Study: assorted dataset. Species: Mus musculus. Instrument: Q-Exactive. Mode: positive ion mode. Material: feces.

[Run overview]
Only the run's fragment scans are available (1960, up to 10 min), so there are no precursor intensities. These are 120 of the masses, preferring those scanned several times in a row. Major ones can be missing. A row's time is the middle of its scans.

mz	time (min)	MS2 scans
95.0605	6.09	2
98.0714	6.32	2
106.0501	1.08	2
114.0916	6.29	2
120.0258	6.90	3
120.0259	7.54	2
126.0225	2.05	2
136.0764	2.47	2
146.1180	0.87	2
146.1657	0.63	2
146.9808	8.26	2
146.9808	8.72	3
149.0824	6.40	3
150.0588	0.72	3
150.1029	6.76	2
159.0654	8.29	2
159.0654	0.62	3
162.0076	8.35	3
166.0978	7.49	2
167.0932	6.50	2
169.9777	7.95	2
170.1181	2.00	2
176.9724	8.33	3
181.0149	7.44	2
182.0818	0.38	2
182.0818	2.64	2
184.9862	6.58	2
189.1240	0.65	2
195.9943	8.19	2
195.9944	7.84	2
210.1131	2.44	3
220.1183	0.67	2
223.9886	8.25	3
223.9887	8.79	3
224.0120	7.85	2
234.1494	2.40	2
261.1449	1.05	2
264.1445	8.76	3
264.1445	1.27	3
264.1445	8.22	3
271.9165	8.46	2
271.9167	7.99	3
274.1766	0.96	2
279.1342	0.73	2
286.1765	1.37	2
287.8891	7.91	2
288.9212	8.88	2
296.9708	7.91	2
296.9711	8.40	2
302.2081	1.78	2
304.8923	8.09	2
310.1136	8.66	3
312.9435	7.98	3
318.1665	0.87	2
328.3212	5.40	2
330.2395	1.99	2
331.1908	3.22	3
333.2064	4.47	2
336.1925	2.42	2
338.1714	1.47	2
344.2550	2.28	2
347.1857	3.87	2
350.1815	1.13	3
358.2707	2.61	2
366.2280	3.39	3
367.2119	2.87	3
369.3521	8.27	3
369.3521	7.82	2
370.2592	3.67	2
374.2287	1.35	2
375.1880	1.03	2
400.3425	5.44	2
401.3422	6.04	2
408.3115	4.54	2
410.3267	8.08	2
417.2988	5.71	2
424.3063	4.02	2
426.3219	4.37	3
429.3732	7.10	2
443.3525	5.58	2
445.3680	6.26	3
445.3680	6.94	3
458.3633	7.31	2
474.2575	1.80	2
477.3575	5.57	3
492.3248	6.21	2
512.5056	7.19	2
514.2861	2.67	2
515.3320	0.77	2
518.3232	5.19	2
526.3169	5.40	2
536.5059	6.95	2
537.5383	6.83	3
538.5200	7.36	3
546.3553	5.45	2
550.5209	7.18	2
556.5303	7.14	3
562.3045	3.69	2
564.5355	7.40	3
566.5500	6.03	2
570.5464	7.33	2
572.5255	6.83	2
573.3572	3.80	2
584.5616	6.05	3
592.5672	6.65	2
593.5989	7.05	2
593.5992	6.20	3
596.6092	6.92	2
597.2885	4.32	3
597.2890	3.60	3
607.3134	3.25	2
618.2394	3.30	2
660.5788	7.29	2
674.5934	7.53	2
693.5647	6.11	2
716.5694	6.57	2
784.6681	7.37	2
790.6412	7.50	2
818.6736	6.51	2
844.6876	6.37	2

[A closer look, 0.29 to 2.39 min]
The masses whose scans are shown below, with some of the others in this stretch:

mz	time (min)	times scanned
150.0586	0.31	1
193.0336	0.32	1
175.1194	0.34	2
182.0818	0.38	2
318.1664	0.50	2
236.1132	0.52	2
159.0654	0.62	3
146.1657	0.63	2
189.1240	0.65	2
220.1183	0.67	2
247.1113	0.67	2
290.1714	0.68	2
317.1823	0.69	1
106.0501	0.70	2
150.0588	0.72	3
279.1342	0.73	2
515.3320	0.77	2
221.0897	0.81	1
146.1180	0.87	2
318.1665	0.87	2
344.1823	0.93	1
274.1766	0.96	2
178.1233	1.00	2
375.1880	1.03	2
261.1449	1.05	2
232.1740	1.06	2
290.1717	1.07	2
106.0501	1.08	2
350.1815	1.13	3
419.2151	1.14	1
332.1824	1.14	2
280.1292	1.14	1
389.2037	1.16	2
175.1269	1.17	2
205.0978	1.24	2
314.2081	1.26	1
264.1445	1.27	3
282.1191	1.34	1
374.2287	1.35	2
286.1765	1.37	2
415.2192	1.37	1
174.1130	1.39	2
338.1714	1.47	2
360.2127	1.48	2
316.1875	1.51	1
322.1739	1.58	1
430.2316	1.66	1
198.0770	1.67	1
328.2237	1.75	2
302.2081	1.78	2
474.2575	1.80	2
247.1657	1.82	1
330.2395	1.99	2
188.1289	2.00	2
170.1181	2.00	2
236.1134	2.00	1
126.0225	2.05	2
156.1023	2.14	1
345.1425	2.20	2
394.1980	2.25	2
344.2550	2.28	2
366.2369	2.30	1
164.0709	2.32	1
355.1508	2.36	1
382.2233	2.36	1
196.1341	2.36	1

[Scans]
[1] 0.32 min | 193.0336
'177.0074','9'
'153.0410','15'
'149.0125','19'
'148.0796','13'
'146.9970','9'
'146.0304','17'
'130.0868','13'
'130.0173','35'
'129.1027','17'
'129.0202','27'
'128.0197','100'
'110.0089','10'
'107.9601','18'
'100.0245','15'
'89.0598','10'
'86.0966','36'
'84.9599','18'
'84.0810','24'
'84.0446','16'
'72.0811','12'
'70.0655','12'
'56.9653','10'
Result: Low-mass fragments fit 89.0598 C4H9O2+.

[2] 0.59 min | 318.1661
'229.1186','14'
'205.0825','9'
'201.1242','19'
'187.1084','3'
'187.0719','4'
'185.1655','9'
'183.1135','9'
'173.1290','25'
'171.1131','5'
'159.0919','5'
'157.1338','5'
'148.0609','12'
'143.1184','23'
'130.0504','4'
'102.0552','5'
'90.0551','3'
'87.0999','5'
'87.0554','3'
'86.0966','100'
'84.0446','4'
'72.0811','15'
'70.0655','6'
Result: Likely formula C13H23N3O6 ([M+H]+, ion C13H24N3O6+).
Fragment ions:
70.0655 C4H8N+
72.0811 C4H10N+
86.0966 C5H12N+
102.0552 C4H8NO2+
130.0504 C5H8NO3+
143.1184 C7H15N2O+
148.0609 C5H10NO4+
157.1338 C8H17N2O+
159.0919 C10H11N2+
171.1131 C8H15N2O2+
173.1290 C8H17N2O2+
183.1135 C9H15N2O2+
185.1655 C10H21N2O+
201.1242 C9H17N2O3+
205.0825 C7H13N2O5+
229.1186 C10H17N2O4+ (C3H7NO2 lost)

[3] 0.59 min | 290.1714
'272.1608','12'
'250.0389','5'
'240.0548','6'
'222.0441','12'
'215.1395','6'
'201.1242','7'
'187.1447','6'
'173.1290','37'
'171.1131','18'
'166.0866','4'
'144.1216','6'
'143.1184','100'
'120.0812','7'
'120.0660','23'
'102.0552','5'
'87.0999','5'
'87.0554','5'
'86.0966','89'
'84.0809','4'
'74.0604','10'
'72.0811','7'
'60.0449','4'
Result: Likely formula C12H23N3O5 ([M+H]+, ion C12H24N3O5+). Class: Carboxylic acids and derivatives.
Fragment ions:
72.0811 C4H10N+
74.0604 C3H8NO+
86.0966 C5H12N+
87.0554 C3H7N2O+
102.0552 C4H8NO2+
120.0660 C4H10NO3+
120.0812 C8H10N+
143.1184 C7H15N2O+
171.1131 C8H15N2O2+
173.1290 C8H17N2O2+
187.1447 C9H19N2O2+
201.1242 C9H17N2O3+ (C3H7NO2 lost)
215.1395 C10H19N2O3+ (C2H5NO2 lost)
272.1608 C12H22N3O4+ (H2O lost)
Possible structures for C12H23N3O5 [M+H]+ (probability):
Leu-Ser-Ala, CC(C)CC(N)C(=O)NC(CO)C(=O)NC(C)C(=O)O (0.08)
Ser-Leu-Ala, CC(C)CC(NC(=O)C(N)CO)C(=O)NC(C)C(=O)O (0.07)
Gly-Leu-Thr, CC(C)CC(NC(=O)CN)C(=O)NC(C(=O)O)C(C)O (0.06)
none of these (0.79)

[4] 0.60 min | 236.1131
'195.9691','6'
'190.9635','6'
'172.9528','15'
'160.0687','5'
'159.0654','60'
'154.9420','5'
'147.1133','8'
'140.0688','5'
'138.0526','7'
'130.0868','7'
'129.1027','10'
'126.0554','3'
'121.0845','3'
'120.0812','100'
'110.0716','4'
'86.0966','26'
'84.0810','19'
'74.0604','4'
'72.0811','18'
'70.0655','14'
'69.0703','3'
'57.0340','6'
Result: Ion formula C9H18NO6+; adduct and structure open.
Fragment ions:
57.0340 C3H5O+
159.0654 C7H11O4+ (C2H7NO2 lost)

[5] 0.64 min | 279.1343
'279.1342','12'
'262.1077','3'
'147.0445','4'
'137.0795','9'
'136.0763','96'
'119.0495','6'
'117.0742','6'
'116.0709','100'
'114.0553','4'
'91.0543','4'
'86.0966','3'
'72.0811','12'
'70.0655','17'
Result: Neutral formula C14H18N2O4 ([M+H]+); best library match tyrosyl-proline, SMILES NC(Cc1ccc(O)cc1)C(=O)N1CCCC1C(=O)O.
Fragment ions:
70.0655 C4H8N+ pyrrolinium (proline/pyrrolidine immonium)
72.0811 C4H10N+
86.0966 C5H12N+
91.0543 C7H7+ benzyl/tropylium
114.0553 C5H8NO2+ (piece *N1CCCC1C(=O)O)
116.0709 C5H10NO2+ (piece *N1CCCC1C(=O)O)
119.0495 C8H7O+
136.0763 C8H10NO+ tyrosine immonium
147.0445 C9H7O2+
262.1077 C14H16NO4+ (NH3 lost)
279.1342 C14H19N2O4+ (precursor)

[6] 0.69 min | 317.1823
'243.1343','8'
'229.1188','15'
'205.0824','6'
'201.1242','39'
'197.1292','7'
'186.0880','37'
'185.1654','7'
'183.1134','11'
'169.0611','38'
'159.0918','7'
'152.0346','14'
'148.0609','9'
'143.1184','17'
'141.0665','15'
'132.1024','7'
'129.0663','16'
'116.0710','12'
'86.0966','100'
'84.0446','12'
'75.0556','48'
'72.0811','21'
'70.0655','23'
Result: Likely formula C13H24N4O5 ([M+H]+, ion C13H25N4O5+). Class: Carboxylic acids and derivatives.
Fragment ions:
70.0655 C4H8N+
72.0811 C4H10N+
75.0556 C2H7N2O+
84.0446 C4H6NO+
86.0966 C5H12N+
116.0710 C5H10NO2+
129.0663 C5H9N2O2+
132.1024 C6H14NO2+
141.0665 C6H9N2O2+
143.1184 C7H15N2O+
148.0609 C5H10NO4+
152.0346 C7H6NO3+
159.0918 C10H11N2+
169.0611 C7H9N2O3+
183.1134 C9H15N2O2+
185.1654 C10H21N2O+
186.0880 C7H12N3O3+
197.1292 C10H17N2O2+
201.1242 C9H17N2O3+
205.0824 C7H13N2O5+
229.1188 C10H17N2O4+ (C3H8N2O lost)
243.1343 C11H19N2O4+ (C2H6N2O lost)

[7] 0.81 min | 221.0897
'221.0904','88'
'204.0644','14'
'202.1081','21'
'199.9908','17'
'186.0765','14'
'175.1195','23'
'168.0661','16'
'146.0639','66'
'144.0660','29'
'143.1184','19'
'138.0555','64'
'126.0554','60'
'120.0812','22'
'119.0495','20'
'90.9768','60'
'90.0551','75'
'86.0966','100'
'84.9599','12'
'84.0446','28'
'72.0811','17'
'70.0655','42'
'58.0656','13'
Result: Neutral losses: NH3 to 204.0644. Low-mass fragments fit 168.0661 C8H10NO3+, 144.0660 C6H10NO3+, 138.0555 C7H8NO2+, 126.0554 C6H8NO2+, 120.0812 C8H10N+, 90.0551 C3H8NO2+, 86.0966 C5H12N+, 84.0446 C4H6NO+, 72.0811 C4H10N+, 70.0655 C4H8N+, 58.0656 C3H8N+. Commonly read as 120.0812 (phenylalanine immonium), 86.0966 (leucine or isoleucine immonium), 84.0446 (glutamate or glutamine fragment), though other structures fit.

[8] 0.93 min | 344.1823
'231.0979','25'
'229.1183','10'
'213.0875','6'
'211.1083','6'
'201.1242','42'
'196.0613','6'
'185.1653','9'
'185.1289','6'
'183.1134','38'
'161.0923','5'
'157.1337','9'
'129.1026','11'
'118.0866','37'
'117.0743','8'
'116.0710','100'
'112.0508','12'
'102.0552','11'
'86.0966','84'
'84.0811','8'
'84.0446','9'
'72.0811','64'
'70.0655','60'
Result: Tentatively Leu-Asp-Pro, CC(C)CC(N)C(=O)NC(CC(=O)O)C(=O)N1CCCC1C(=O)O or a related isomer (C15H25N3O6, [M+H]+).
Fragment ions:
70.0655 C4H8N+
72.0811 C4H10N+
84.0446 C4H6NO+
84.0811 C5H10N+
86.0966 C5H12N+
102.0552 C4H8NO2+
112.0508 C4H6N3O+
116.0710 C5H10NO2+
118.0866 C5H12NO2+
129.1026 C6H13N2O+
157.1337 C8H17N2O+
161.0923 C6H13N2O3+
183.1134 C9H15N2O2+
185.1289 C9H17N2O2+
185.1653 C10H21N2O+
196.0613 C9H10NO4+
201.1242 C9H17N2O3+
211.1083 C10H15N2O3+
213.0875 C9H13N2O4+
229.1183 C10H17N2O4+
231.0979 C9H15N2O5+
Possible structures for C15H25N3O6 [M+H]+ (probability):
Leu-Asp-Pro, CC(C)CC(N)C(=O)NC(CC(=O)O)C(=O)N1CCCC1C(=O)O (0.17)
Ile-Asp-Pro, CCC(C)C(N)C(=O)NC(CC(=O)O)C(=O)N1CCCC1C(=O)O (0.08)
none of these (0.75)

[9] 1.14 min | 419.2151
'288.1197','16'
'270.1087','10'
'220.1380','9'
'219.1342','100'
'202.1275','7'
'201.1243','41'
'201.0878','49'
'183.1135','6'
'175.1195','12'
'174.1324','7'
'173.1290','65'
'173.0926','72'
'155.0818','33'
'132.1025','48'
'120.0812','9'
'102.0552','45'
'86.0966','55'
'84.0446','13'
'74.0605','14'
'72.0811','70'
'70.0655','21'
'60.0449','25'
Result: Likely formula C17H30N4O8 ([M+H]+, ion C17H31N4O8+). Class: Polypeptides.
Fragment ions:
60.0449 C2H6NO+
70.0655 C4H8N+
72.0811 C4H10N+
74.0605 C3H8NO+
84.0446 C4H6NO+
86.0966 C5H12N+
102.0552 C4H8NO2+
120.0812 C8H10N+
132.1025 C6H14NO2+
155.0818 C7H11N2O2+
173.0926 C7H13N2O3+
173.1290 C8H17N2O2+
175.1195 C6H15N4O2+
183.1135 C9H15N2O2+
201.0878 C8H13N2O4+
201.1243 C9H17N2O3+
219.1342 C9H19N2O4+
270.1087 C11H16N3O5+
288.1197 C11H18N3O6+

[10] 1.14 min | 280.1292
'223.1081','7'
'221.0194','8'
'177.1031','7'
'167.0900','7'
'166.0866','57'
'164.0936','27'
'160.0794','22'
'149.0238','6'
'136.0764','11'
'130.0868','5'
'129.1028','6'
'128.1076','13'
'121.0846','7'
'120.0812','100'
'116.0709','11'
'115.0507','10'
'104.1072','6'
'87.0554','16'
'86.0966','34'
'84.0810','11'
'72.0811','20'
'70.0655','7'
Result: Likely formula C13H17N3O4 ([M+H]+, ion C13H18N3O4+).
Fragment ions:
70.0655 C4H8N+
72.0811 C4H10N+
84.0810 C5H10N+
86.0966 C5H12N+
87.0554 C3H7N2O+
104.1072 C5H14NO+
115.0507 C4H7N2O2+
116.0709 C5H10NO2+
120.0812 C8H10N+
128.1076 C7H14NO+
129.1028 C6H13N2O+
130.0868 C6H12NO2+
136.0764 C8H10NO+
149.0238 C8H5O3+
166.0866 C9H12NO2+
177.1031 C10H13N2O+
223.1081 C11H15N2O3+ (C2H3NO lost)
Possible structures for C13H17N3O4 [M+H]+ (probability):
Gly-Gly-Phe, NCC(=O)NCC(=O)NC(Cc1ccccc1)C(=O)O (0.24)
none of these (0.76)

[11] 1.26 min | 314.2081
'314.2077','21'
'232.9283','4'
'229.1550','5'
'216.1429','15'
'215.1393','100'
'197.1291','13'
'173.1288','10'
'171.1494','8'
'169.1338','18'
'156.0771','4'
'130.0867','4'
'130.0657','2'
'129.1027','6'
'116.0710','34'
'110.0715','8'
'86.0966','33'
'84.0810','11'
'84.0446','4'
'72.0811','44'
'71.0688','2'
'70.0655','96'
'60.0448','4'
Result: Likely formula C15H27N3O4 ([M+H]+, ion C15H28N3O4+).
Fragment ions:
60.0448 C2H6NO+
70.0655 C4H8N+
72.0811 C4H10N+
84.0446 C4H6NO+
84.0810 C5H10N+
86.0966 C5H12N+
110.0715 C5H8N3+
116.0710 C5H10NO2+
129.1027 C6H13N2O+
130.0867 C6H12NO2+
156.0771 C6H10N3O2+
169.1338 C9H17N2O+
171.1494 C9H19N2O+
173.1288 C8H17N2O2+
197.1291 C10H17N2O2+
215.1393 C10H19N2O3+ (C5H9NO lost)
229.1550 C11H21N2O3+ (C4H7NO lost)
314.2077 C15H28N3O4+ (precursor)

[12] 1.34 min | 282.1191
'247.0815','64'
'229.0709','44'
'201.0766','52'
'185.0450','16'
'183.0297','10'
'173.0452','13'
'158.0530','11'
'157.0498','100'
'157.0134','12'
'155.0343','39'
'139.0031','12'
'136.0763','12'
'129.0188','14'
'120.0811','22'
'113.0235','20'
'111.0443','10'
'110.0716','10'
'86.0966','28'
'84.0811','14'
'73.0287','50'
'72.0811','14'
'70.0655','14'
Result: Ion formula C10H20NO8+; adduct and structure open.
Fragment ions:
73.0287 C3H5O2+
111.0443 C6H7O2+
113.0235 C5H5O3+
129.0188 C5H5O4+
155.0343 C7H7O4+
157.0498 C7H9O4+
173.0452 C7H9O5+
183.0297 C8H7O5+
185.0450 C8H9O5+
201.0766 C9H13O5+
229.0709 C10H13O6+ (2 H2O + NH3 lost)
247.0815 C10H15O7+ (H2O + NH3 lost)

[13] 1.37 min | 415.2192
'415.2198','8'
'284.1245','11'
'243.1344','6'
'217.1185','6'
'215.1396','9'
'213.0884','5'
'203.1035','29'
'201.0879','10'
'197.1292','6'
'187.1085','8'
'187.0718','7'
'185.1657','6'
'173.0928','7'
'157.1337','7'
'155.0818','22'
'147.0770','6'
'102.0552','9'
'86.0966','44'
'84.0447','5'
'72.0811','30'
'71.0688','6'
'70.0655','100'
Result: Likely formula C18H30N4O7 ([M+H]+, ion C18H31N4O7+). Class: Polypeptides.
Fragment ions:
70.0655 C4H8N+
72.0811 C4H10N+
84.0447 C4H6NO+
86.0966 C5H12N+
102.0552 C4H8NO2+
147.0770 C5H11N2O3+
155.0818 C7H11N2O2+
157.1337 C8H17N2O+
173.0928 C7H13N2O3+
185.1657 C10H21N2O+
187.0718 C7H11N2O4+
187.1085 C8H15N2O3+
197.1292 C10H17N2O2+
201.0879 C8H13N2O4+
203.1035 C8H15N2O4+
213.0884 C9H13N2O4+
215.1396 C10H19N2O3+
217.1185 C9H17N2O4+
243.1344 C11H19N2O4+
284.1245 C12H18N3O5+
415.2198 C18H31N4O7+ (precursor)
Possible structures for C18H30N4O7 [M+H]+ (probability):
CCC(C)C(NC(=O)C(CCC(=O)O)NC(=O)CNC(=O)C1CCCN1)C(=O)O (in silico) (0.10)
CC(C)CC(NC(=O)C(CCC(=O)O)NC(=O)CNC(=O)C1CCCN1)C(=O)O (in silico) (0.09)
none of these (0.81)

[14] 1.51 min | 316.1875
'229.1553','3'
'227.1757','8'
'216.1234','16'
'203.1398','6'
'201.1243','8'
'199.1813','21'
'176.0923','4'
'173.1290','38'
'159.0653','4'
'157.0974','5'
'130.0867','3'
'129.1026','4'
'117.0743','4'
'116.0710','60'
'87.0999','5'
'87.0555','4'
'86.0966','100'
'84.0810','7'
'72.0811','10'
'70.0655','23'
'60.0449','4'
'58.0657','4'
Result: Likely formula C14H25N3O5 ([M+H]+, ion C14H26N3O5+).
Fragment ions:
60.0449 C2H6NO+
70.0655 C4H8N+
72.0811 C4H10N+
84.0810 C5H10N+
86.0966 C5H12N+
87.0555 C3H7N2O+
116.0710 C5H10NO2+
129.1026 C6H13N2O+
157.0974 C7H13N2O2+
159.0653 C7H11O4+
173.1290 C8H17N2O2+
176.0923 C7H14NO4+
199.1813 C11H23N2O+
201.1243 C9H17N2O3+
203.1398 C9H19N2O3+
216.1234 C10H18NO4+
227.1757 C12H23N2O2+ (C2H3NO3 lost)
Possible structures for C14H25N3O5 [M+H]+ (probability):
Ser-Ile-Pro, CCC(C)C(NC(=O)C(N)CO)C(=O)N1CCCC1C(=O)O (0.17)
Ser-Leu-Pro, CC(C)CC(NC(=O)C(N)CO)C(=O)N1CCCC1C(=O)O (0.05)
Ile-Ser-Pro, CCC(C)C(N)C(=O)NC(CO)C(=O)N1CCCC1C(=O)O (0.05)
none of these (0.73)

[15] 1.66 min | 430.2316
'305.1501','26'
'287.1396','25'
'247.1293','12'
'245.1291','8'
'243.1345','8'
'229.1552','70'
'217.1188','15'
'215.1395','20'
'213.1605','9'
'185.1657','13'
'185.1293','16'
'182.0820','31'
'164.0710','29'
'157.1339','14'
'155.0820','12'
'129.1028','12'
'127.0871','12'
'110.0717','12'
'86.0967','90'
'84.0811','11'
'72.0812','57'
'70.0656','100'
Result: Likely formula C18H31N5O7 ([M+H]+, ion C18H32N5O7+).
Fragment ions:
70.0656 C4H8N+
72.0812 C4H10N+
84.0811 C5H10N+
86.0967 C5H12N+
110.0717 C5H8N3+
127.0871 C6H11N2O+
129.1028 C6H13N2O+
155.0820 C7H11N2O2+
157.1339 C8H17N2O+
164.0710 C9H10NO2+
182.0820 C9H12NO3+
185.1293 C9H17N2O2+
185.1657 C10H21N2O+
213.1605 C11H21N2O2+
215.1395 C10H19N2O3+
217.1188 C9H17N2O4+
229.1552 C11H21N2O3+
243.1345 C11H19N2O4+
247.1293 C10H19N2O5+
287.1396 C16H19N2O3+
305.1501 C16H21N2O4+

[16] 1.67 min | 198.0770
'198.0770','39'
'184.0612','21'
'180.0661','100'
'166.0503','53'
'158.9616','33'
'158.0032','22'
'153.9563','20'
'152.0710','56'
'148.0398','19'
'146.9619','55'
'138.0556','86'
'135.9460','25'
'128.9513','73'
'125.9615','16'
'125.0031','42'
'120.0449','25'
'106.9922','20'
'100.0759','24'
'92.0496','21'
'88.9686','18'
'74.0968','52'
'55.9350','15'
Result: Neutral losses: H2O to 180.0661, CH4O to 166.0503, CH2O2 to 152.0710, C2H4O2 to 138.0556. Low-mass fragments fit 152.0710 C8H10NO2+, 138.0556 C7H8NO2+, 100.0759 C5H10NO+, 92.0496 C6H6N+.

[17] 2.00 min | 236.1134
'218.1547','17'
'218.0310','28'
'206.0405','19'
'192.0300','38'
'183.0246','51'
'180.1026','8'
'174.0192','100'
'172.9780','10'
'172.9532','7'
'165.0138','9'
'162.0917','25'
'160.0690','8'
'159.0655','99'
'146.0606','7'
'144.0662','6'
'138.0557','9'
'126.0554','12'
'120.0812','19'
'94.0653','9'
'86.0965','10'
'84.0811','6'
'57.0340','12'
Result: Ion formula C9H18NO6+; adduct and structure open. Much of the strong signal is not assigned to this ion.

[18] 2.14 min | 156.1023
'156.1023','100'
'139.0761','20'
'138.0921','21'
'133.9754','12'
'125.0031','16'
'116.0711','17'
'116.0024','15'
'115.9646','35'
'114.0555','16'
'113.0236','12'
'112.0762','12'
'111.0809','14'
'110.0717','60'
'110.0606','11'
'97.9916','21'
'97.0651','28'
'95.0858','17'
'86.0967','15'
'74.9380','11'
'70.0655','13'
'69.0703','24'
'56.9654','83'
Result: Ion formula C8H14NO2+; adduct and structure open.

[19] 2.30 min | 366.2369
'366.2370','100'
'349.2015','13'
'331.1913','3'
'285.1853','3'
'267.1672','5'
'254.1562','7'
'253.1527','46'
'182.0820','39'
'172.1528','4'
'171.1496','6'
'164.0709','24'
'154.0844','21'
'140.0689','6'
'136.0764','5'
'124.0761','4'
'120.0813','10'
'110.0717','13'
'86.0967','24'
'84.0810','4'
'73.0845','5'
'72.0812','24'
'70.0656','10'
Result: Likely formula C17H33N3O4 ([M+Na]+, ion C17H33N3NaO4+).
Fragment ions:
70.0656 C4H8N+
72.0812 C4H10N+
84.0810 C5H10N+
86.0967 C5H12N+
110.0717 C5H8N3+
120.0813 C8H10N+
124.0761 C7H10NO+
136.0764 C8H10NO+
140.0689 C5H11NNaO2+
154.0844 C6H13NNaO2+
164.0709 C9H10NO2+
171.1496 C9H19N2O+
182.0820 C9H12NO3+
253.1527 C11H22N2NaO3+
366.2370 C17H33N3NaO4+ (precursor)

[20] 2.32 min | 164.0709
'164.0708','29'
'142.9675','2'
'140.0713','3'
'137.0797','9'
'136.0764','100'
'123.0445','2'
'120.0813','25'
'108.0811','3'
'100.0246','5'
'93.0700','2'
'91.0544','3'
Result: Ion formula C9H10NO2+; adduct and structure open.
Fragment ions:
120.0813 C8H10N+ (CO2 lost)
136.0764 C8H10NO+ (CO lost)
164.0708 C9H10NO2+ (precursor)

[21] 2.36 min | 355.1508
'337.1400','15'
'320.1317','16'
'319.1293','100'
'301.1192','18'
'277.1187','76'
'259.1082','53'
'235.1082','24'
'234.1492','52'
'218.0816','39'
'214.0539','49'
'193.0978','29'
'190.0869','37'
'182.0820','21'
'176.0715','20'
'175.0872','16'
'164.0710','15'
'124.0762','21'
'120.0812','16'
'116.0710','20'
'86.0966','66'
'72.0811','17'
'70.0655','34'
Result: Likely formula C16H22N2O7 ([M+H]+, ion C16H23N2O7+).
Fragment ions:
70.0655 C4H8N+
72.0811 C4H10N+
86.0966 C5H12N+
116.0710 C5H10NO2+
120.0812 C8H10N+
124.0762 C7H10NO+
164.0710 C9H10NO2+
175.0872 C10H11N2O+
176.0715 C10H10NO2+
182.0820 C9H12NO3+
190.0869 C11H12NO2+
193.0978 C10H13N2O2+
218.0816 C12H12NO3+
234.1492 C14H20NO2+
235.1082 C12H15N2O3+
259.1082 C14H15N2O3+
277.1187 C14H17N2O4+ (C2H6O3 lost)
301.1192 C16H17N2O4+ (3 H2O lost)
319.1293 C16H19N2O5+ (2 H2O lost)
337.1400 C16H21N2O6+ (H2O lost)

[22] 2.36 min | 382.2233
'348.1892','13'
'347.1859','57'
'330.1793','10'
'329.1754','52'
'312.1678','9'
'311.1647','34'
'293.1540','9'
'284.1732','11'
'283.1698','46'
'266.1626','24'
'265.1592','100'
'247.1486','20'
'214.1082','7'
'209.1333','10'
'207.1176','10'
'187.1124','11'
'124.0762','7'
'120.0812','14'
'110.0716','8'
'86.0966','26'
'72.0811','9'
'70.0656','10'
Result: Ion formula C20H32NO6+; adduct and structure open.
Fragment ions:
187.1124 C13H15O+
207.1176 C16H15+
209.1333 C16H17+
214.1082 C10H16NO4+
247.1486 C19H19+
265.1592 C19H21O+
283.1698 C19H23O2+
293.1540 C20H21O2+
311.1647 C20H23O3+
329.1754 C20H25O4+ (2 H2O + NH3 lost)
347.1859 C20H27O5+ (H2O + NH3 lost)

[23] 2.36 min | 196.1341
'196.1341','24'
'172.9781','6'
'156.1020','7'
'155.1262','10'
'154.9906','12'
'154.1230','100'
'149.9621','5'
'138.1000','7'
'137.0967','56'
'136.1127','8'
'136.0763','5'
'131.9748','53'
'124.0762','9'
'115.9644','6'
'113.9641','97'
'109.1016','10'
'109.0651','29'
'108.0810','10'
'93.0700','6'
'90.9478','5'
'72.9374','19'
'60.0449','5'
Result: Tentative composition C11H18NO2+.
Fragment ions:
60.0449 C2H6NO+
93.0700 C7H9+
108.0810 C7H10N+ (C4H8O2 lost)
109.0651 C7H9O+ (C4H9NO lost)
109.1016 C8H13+ (C3H5NO2 lost)
124.0762 C7H10NO+ (C4H8O lost)
136.0763 C8H10NO+ (C3H8O lost)
136.1127 C9H14N+ (C2H4O2 lost)
137.0967 C9H13O+ (C2H5NO lost)
154.1230 C9H16NO+ (C2H2O lost)
156.1020 C8H14NO2+ (C3H4 lost)
196.1341 C11H18NO2+ (precursor)

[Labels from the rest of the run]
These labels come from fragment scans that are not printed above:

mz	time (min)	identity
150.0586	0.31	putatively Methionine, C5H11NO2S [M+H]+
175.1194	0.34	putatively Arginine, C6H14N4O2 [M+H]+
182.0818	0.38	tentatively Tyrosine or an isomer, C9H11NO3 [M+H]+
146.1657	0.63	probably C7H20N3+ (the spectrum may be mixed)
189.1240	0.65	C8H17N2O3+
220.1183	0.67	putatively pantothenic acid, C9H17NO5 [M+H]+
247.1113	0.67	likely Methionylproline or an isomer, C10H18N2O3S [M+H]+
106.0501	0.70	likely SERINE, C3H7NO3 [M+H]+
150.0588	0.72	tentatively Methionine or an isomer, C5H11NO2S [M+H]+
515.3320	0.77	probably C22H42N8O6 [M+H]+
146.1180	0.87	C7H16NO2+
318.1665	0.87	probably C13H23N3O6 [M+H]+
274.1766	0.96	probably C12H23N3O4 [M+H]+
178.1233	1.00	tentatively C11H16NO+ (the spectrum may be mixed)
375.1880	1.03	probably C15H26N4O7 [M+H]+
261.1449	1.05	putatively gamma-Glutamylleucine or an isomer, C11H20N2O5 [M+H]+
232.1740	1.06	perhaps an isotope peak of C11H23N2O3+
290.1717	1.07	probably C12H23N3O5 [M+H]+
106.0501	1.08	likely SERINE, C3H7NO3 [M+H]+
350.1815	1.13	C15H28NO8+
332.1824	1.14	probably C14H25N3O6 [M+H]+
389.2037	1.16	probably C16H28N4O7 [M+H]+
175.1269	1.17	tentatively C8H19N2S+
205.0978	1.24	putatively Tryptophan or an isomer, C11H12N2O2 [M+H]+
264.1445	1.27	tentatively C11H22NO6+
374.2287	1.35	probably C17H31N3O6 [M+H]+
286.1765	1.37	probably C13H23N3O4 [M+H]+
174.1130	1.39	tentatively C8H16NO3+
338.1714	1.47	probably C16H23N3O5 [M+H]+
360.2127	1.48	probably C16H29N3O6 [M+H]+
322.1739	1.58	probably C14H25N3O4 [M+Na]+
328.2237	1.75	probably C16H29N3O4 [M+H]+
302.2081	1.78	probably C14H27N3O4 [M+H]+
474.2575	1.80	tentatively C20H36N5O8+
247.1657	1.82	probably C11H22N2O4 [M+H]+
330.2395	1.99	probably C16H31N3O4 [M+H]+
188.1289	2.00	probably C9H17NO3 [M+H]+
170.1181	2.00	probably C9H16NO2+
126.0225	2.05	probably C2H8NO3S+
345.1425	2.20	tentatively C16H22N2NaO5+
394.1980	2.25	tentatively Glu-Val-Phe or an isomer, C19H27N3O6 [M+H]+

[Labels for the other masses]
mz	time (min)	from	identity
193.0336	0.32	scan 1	unlabelled
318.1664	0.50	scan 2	probably C13H23N3O6 [M+H]+
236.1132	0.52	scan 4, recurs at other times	C9H18NO6+ (perhaps background, or a peak's tail)
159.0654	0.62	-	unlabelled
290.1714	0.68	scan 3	probably C12H23N3O5 [M+H]+
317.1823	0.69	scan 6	probably C13H24N4O5 [M+H]+
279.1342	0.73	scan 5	putatively tyrosyl-proline, C14H18N2O4 [M+H]+
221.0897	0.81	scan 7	unlabelled
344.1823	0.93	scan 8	tentatively Leu-Asp-Pro or an isomer, C15H25N3O6 [M+H]+
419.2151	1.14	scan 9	probably C17H30N4O8 [M+H]+
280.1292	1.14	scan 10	probably C13H17N3O4 [M+H]+
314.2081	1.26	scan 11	probably C15H27N3O4 [M+H]+
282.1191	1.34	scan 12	C10H20NO8+
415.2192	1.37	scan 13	probably C18H30N4O7 [M+H]+
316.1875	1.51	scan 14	probably C14H25N3O5 [M+H]+
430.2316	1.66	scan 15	probably C18H31N5O7 [M+H]+
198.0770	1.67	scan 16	unlabelled
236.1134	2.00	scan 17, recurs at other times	probably C9H18NO6+ (the spectrum may be mixed) (perhaps background, or a peak's tail)
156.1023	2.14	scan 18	probably C8H14NO2+
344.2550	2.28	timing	probably [M+H]+ of the molecule that gives 366.2369 (C17H33N3O4)
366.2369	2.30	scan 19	probably C17H33N3O4 [M+Na]+
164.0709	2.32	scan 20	C9H10NO2+
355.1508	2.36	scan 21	probably C16H22N2O7 [M+H]+
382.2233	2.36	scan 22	C20H32NO6+
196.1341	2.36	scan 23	tentatively C11H18NO2+

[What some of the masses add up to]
- At 2.30 min, 2 masses probably come from one molecule, C17H33N3O4: 366.2369 [M+Na]+ and 344.2550 [M+H]+.